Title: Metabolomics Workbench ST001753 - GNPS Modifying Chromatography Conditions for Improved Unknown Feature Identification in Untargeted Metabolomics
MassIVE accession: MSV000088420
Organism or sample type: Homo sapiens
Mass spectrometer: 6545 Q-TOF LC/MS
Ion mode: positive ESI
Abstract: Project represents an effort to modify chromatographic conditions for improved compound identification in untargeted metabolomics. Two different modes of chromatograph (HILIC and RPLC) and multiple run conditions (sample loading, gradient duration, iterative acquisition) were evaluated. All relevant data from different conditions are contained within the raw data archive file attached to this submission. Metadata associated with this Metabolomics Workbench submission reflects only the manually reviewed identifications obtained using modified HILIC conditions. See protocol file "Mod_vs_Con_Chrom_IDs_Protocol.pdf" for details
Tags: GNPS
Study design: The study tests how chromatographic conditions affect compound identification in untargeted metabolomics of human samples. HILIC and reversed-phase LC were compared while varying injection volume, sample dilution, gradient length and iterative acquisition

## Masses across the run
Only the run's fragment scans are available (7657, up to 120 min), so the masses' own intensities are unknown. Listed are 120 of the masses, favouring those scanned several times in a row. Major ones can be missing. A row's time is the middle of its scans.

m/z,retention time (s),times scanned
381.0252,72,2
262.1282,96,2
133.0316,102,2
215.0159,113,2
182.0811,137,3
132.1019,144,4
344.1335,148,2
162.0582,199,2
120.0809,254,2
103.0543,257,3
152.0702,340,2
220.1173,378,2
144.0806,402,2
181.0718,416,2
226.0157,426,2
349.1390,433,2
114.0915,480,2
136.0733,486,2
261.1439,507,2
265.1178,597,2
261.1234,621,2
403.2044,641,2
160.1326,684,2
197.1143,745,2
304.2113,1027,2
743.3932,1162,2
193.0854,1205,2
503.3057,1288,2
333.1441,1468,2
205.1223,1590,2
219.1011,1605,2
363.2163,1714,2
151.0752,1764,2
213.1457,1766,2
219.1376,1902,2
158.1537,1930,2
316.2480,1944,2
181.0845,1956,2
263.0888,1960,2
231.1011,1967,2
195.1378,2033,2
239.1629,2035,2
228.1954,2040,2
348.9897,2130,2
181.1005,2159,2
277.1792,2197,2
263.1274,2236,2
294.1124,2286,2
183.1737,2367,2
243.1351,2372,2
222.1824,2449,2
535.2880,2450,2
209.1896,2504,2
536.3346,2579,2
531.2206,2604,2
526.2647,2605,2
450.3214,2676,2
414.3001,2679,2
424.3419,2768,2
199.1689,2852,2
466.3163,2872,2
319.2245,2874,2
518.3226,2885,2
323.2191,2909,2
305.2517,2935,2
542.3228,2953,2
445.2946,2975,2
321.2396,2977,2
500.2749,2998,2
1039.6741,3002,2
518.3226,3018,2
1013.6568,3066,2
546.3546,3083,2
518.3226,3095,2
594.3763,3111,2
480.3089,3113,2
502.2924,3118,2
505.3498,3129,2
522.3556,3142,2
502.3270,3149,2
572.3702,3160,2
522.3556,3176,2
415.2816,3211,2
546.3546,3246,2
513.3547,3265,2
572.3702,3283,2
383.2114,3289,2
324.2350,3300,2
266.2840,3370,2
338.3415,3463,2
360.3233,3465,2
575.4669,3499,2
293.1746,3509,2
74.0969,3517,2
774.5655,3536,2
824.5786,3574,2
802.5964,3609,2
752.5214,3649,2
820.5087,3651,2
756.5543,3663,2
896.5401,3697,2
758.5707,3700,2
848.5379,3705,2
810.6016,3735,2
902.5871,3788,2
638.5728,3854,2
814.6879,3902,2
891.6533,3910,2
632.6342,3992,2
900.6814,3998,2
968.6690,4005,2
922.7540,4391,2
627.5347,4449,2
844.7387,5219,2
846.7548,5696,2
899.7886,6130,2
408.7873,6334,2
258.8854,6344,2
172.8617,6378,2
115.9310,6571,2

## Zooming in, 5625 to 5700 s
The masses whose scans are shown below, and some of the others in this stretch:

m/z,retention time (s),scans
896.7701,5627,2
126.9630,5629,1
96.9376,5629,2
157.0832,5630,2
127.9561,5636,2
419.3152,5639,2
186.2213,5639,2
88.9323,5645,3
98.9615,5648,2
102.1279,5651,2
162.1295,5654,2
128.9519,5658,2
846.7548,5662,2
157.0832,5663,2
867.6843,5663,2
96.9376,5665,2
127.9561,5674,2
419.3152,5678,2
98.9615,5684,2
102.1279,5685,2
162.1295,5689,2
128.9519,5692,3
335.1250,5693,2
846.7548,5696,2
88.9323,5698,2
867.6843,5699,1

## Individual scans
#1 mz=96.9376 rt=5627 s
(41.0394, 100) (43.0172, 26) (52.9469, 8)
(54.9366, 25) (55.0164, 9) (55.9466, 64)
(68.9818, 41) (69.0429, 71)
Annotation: No confident formula. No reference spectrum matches.

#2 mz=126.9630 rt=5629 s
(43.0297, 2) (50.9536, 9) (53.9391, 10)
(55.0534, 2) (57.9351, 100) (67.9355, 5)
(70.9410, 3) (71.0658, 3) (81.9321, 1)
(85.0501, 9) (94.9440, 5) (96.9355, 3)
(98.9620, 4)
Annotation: Likely inorganic or metal-containing ion.

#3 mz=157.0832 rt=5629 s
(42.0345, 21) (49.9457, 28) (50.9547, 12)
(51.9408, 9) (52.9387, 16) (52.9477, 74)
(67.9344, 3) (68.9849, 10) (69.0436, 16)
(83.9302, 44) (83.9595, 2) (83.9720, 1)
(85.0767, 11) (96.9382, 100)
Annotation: Likely inorganic or metal-containing ion.

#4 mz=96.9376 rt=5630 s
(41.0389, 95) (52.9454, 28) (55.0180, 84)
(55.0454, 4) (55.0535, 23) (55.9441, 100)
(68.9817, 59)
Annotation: No confident formula. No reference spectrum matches.

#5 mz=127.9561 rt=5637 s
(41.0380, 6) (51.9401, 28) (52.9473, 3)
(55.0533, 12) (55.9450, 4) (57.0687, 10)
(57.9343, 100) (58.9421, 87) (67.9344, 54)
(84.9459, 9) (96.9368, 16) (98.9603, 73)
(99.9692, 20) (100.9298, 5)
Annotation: Likely inorganic or metal-containing ion.

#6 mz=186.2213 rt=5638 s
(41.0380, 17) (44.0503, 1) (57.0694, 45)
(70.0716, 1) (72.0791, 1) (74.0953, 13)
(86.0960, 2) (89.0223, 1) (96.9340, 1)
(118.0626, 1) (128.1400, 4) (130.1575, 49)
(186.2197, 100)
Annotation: Losses from the precursor: C4H8 to 130.1575. Small ions: 86.0960 C5H12N+, 57.0694 C4H9+. No confident formula. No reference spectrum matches.

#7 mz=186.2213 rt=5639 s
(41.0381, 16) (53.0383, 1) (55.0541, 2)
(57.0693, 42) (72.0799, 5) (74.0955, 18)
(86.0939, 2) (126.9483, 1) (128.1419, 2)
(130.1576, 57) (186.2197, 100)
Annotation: Losses from the precursor: C4H8 to 130.1576. Small ions: 74.0955 C4H12N+, 72.0799 C4H10N+, 57.0693 C4H9+. No confident formula. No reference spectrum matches.

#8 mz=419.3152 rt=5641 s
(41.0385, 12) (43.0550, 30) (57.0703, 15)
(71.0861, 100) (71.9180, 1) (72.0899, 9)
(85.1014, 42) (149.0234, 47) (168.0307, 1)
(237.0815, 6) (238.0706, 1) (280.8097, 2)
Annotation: Assigned product ions: 149.0234 C8H5O3+, 85.1014 C6H13+, 71.0861 C5H11+. [M+H]+ of C26H42O4; a weak lead is Diisononyl phthalate, CC(C)CCCCCCOC(=O)c1ccccc1C(=O)OCCCCCCC(C)C or something close to it. Class: Benzene and substituted derivatives.

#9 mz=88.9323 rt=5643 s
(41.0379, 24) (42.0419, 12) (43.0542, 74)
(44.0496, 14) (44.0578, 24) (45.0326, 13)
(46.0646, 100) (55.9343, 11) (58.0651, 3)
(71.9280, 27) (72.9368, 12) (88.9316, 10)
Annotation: Probably not a sample metabolite as such: iron adduct ion, FeHO2+.

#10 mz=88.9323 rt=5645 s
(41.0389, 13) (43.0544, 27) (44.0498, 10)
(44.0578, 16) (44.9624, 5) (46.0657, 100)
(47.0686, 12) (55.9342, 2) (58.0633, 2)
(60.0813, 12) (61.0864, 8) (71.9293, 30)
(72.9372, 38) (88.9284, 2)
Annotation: Probably not a sample metabolite as such: iron adduct ion, FeHO2+.

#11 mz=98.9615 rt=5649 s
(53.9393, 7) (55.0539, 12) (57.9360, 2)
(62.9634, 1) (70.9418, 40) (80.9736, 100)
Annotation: Likely inorganic or metal-containing ion.

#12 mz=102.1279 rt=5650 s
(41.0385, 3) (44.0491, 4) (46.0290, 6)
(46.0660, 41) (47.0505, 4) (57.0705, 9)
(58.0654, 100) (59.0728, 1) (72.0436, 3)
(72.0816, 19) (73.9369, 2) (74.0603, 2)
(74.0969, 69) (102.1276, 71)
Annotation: Losses from the precursor: C2H4 to 74.0969, C4H8 to 46.0660. Peaks explained: 74.0969 C4H12N+, 72.0816 C4H10N+, 58.0654 C3H8N+, 57.0705 C4H9+, 46.0660 C2H8N+. [M+H]+ of C6H15N; a weak lead is Triethylamine, CCN(CC)CC or something close to it.
Structure candidates for C6H15N [M+H]+, most likely first:
  Triethylamine, CCN(CC)CC, p=0.47
  something else, p=0.53

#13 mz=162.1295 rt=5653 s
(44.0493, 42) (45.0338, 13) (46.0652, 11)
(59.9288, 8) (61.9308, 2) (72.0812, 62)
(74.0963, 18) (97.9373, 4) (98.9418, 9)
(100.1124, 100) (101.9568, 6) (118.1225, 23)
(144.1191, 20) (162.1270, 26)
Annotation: Losses from the precursor: H2O to 144.1191. Small ions: 100.1124 C6H14N+, 74.0963 C4H12N+, 46.0652 C2H8N+, 44.0493 C2H6N+. No confident formula. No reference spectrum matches.

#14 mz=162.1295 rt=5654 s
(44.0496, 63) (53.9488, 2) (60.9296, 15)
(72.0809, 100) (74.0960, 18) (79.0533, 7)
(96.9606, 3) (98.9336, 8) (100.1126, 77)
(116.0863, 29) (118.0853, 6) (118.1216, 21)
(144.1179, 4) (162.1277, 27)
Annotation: Small ions: 74.0960 C4H12N+, 72.0809 C4H10N+, 44.0496 C2H6N+. No confident formula. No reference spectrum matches.

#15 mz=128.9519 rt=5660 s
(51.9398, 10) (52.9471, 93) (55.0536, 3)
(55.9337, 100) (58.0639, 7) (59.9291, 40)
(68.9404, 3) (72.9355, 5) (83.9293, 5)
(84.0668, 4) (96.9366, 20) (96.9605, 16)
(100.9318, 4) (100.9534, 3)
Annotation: Likely inorganic or metal-containing ion.

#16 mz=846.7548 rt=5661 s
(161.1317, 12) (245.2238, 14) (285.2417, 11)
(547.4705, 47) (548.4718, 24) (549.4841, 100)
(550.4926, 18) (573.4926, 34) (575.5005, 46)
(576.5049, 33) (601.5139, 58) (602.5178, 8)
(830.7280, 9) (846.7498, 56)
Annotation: Fragments: 549.4841 C35H65O4+, 547.4705 C35H63O4+. Composition C53H100NO6+; not identified further.

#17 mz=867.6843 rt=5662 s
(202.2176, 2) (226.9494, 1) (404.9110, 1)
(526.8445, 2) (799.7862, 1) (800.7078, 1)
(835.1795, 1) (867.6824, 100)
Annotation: Composition C53H96KO6+; not identified further. This ion alone may not settle the call.

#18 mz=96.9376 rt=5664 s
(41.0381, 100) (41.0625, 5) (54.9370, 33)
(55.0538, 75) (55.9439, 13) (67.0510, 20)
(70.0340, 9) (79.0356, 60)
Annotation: No confident formula. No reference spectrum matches.

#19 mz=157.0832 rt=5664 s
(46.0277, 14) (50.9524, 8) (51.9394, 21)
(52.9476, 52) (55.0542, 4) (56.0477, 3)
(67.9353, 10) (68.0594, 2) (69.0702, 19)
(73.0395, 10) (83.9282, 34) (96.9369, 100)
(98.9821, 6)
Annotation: Likely inorganic or metal-containing ion.

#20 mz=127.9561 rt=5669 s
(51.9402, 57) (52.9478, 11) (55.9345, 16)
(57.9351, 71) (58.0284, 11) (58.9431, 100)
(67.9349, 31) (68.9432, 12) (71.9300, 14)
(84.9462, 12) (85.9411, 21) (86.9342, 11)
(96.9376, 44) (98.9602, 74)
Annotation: Likely inorganic or metal-containing ion.

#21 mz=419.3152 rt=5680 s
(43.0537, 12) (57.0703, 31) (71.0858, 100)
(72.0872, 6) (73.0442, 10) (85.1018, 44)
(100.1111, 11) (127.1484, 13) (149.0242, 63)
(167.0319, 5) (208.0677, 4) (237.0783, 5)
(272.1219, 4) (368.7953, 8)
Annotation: [M+H]+ of C26H42O4; a weak lead is Diisononyl phthalate, CC(C)CCCCCCOC(=O)c1ccccc1C(=O)OCCCCCCC(C)C or something close to it. This scan alone may not settle the call.

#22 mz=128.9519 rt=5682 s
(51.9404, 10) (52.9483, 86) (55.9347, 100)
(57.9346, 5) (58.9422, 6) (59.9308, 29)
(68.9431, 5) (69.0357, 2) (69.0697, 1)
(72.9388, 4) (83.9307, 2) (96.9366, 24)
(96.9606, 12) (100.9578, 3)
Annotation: Likely inorganic or metal-containing ion.

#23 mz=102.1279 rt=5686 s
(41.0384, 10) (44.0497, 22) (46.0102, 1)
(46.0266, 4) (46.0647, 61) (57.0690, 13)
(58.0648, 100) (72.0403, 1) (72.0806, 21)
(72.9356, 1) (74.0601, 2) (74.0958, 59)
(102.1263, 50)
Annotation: Losses from the precursor: C2H4 to 74.0958, C2H7N to 57.0690, C4H8 to 46.0647. Fragments: 74.0958 C4H12N+, 58.0648 C3H8N+, 46.0647 C2H8N+, 44.0497 C2H6N+. [M+H]+ of C6H15N; a weak lead is Triethylamine, CCN(CC)CC or something close to it.
Structure candidates for C6H15N [M+H]+, most likely first:
  Triethylamine, CCN(CC)CC, p=0.48
  something else, p=0.52

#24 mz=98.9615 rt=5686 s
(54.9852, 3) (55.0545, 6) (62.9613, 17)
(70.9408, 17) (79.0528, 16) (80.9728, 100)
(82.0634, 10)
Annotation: Likely inorganic or metal-containing ion.

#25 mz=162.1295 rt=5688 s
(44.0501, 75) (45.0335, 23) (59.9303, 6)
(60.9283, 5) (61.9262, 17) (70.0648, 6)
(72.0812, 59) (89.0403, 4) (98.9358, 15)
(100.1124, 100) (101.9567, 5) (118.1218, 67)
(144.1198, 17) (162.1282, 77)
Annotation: Losses from the precursor: H2O to 144.1198. Small ions: 100.1124 C6H14N+, 44.0501 C2H6N+. No confident formula. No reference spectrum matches.

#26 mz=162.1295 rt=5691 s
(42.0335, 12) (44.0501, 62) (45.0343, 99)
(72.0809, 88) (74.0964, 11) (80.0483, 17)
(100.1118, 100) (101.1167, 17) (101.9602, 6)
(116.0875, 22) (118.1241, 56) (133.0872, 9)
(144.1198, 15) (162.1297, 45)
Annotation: Losses from the precursor: H2O to 144.1198, C2H6O to 116.0875. Small ions: 100.1118 C6H14N+, 74.0964 C4H12N+, 72.0809 C4H10N+, 44.0501 C2H6N+. No confident formula. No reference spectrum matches.

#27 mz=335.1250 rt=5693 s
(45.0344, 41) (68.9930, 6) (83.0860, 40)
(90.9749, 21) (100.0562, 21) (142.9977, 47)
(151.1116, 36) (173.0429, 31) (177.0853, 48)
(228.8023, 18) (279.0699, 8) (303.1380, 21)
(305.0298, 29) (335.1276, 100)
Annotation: Small ions: 151.1116 C10H15O+, 142.9977 C5H3O5+, 83.0860 C6H11+. No confident formula. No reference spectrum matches.

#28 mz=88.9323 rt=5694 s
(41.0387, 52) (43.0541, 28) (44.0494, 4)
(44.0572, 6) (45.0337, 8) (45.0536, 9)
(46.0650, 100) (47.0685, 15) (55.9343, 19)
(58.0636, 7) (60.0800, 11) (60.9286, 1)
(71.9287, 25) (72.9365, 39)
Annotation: Probably not a sample metabolite as such: iron adduct ion, FeHO2+.

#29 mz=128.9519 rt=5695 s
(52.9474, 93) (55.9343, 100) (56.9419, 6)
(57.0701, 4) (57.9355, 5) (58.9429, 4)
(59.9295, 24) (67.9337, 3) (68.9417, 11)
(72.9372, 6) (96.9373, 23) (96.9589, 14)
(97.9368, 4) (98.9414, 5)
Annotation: Likely inorganic or metal-containing ion.

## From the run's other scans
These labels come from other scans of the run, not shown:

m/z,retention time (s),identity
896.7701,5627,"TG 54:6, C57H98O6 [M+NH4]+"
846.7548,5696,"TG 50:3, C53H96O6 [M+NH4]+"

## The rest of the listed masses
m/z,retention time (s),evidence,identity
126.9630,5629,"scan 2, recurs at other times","probably an inorganic or metal-containing ion (perhaps background, or a peak's tail)"
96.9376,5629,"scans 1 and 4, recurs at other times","no label (perhaps background, or a peak's tail)"
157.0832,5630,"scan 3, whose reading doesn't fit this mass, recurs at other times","no label (perhaps background, or a peak's tail)"
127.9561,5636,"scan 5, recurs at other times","probably an inorganic or metal-containing ion (perhaps background, or a peak's tail)"
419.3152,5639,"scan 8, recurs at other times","tentatively Diisononyl phthalate or an isomer, C26H42O4 [M+H]+, usually a lab contaminant (perhaps background, or a peak's tail)"
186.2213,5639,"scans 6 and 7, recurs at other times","no label (perhaps background, or a peak's tail)"
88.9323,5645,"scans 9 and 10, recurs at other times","probably an iron adduct ion (perhaps background, or a peak's tail)"
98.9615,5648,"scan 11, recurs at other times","probably an inorganic or metal-containing ion (perhaps background, or a peak's tail)"
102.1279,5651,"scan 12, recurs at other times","tentatively Triethylamine or an isomer, C6H15N [M+H]+, usually a lab contaminant (perhaps background, or a peak's tail)"
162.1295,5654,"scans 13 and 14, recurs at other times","no label (perhaps background, or a peak's tail)"
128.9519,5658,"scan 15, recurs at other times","probably an inorganic or metal-containing ion (perhaps background, or a peak's tail)"
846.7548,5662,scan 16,C53H100NO6+
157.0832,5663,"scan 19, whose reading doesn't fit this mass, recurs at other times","no label (perhaps background, or a peak's tail)"
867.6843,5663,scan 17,probably C53H96KO6+
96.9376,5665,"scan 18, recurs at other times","no label (perhaps background, or a peak's tail)"
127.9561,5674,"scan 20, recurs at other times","probably an inorganic or metal-containing ion (perhaps background, or a peak's tail)"
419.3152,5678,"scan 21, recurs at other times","tentatively Diisononyl phthalate or an isomer, C26H42O4 [M+H]+, usually a lab contaminant (perhaps background, or a peak's tail)"
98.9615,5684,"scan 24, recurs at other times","probably an inorganic or metal-containing ion (perhaps background, or a peak's tail)"
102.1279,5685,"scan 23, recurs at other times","tentatively Triethylamine or an isomer, C6H15N [M+H]+, usually a lab contaminant (perhaps background, or a peak's tail)"
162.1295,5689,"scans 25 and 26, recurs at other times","no label (perhaps background, or a peak's tail)"
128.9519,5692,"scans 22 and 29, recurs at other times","probably an inorganic or metal-containing ion (perhaps background, or a peak's tail)"
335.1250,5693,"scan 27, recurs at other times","no label (perhaps background, or a peak's tail)"
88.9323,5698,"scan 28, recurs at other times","probably an iron adduct ion (perhaps background, or a peak's tail)"
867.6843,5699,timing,probably [M+K]+ of the molecule that gives 846.7548 (TG 50:3)

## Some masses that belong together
- At 5696 s, 2 masses probably come from one molecule, TG 50:3 (C53H96O6): 846.7548 [M+NH4]+ and 867.6843 [M+K]+.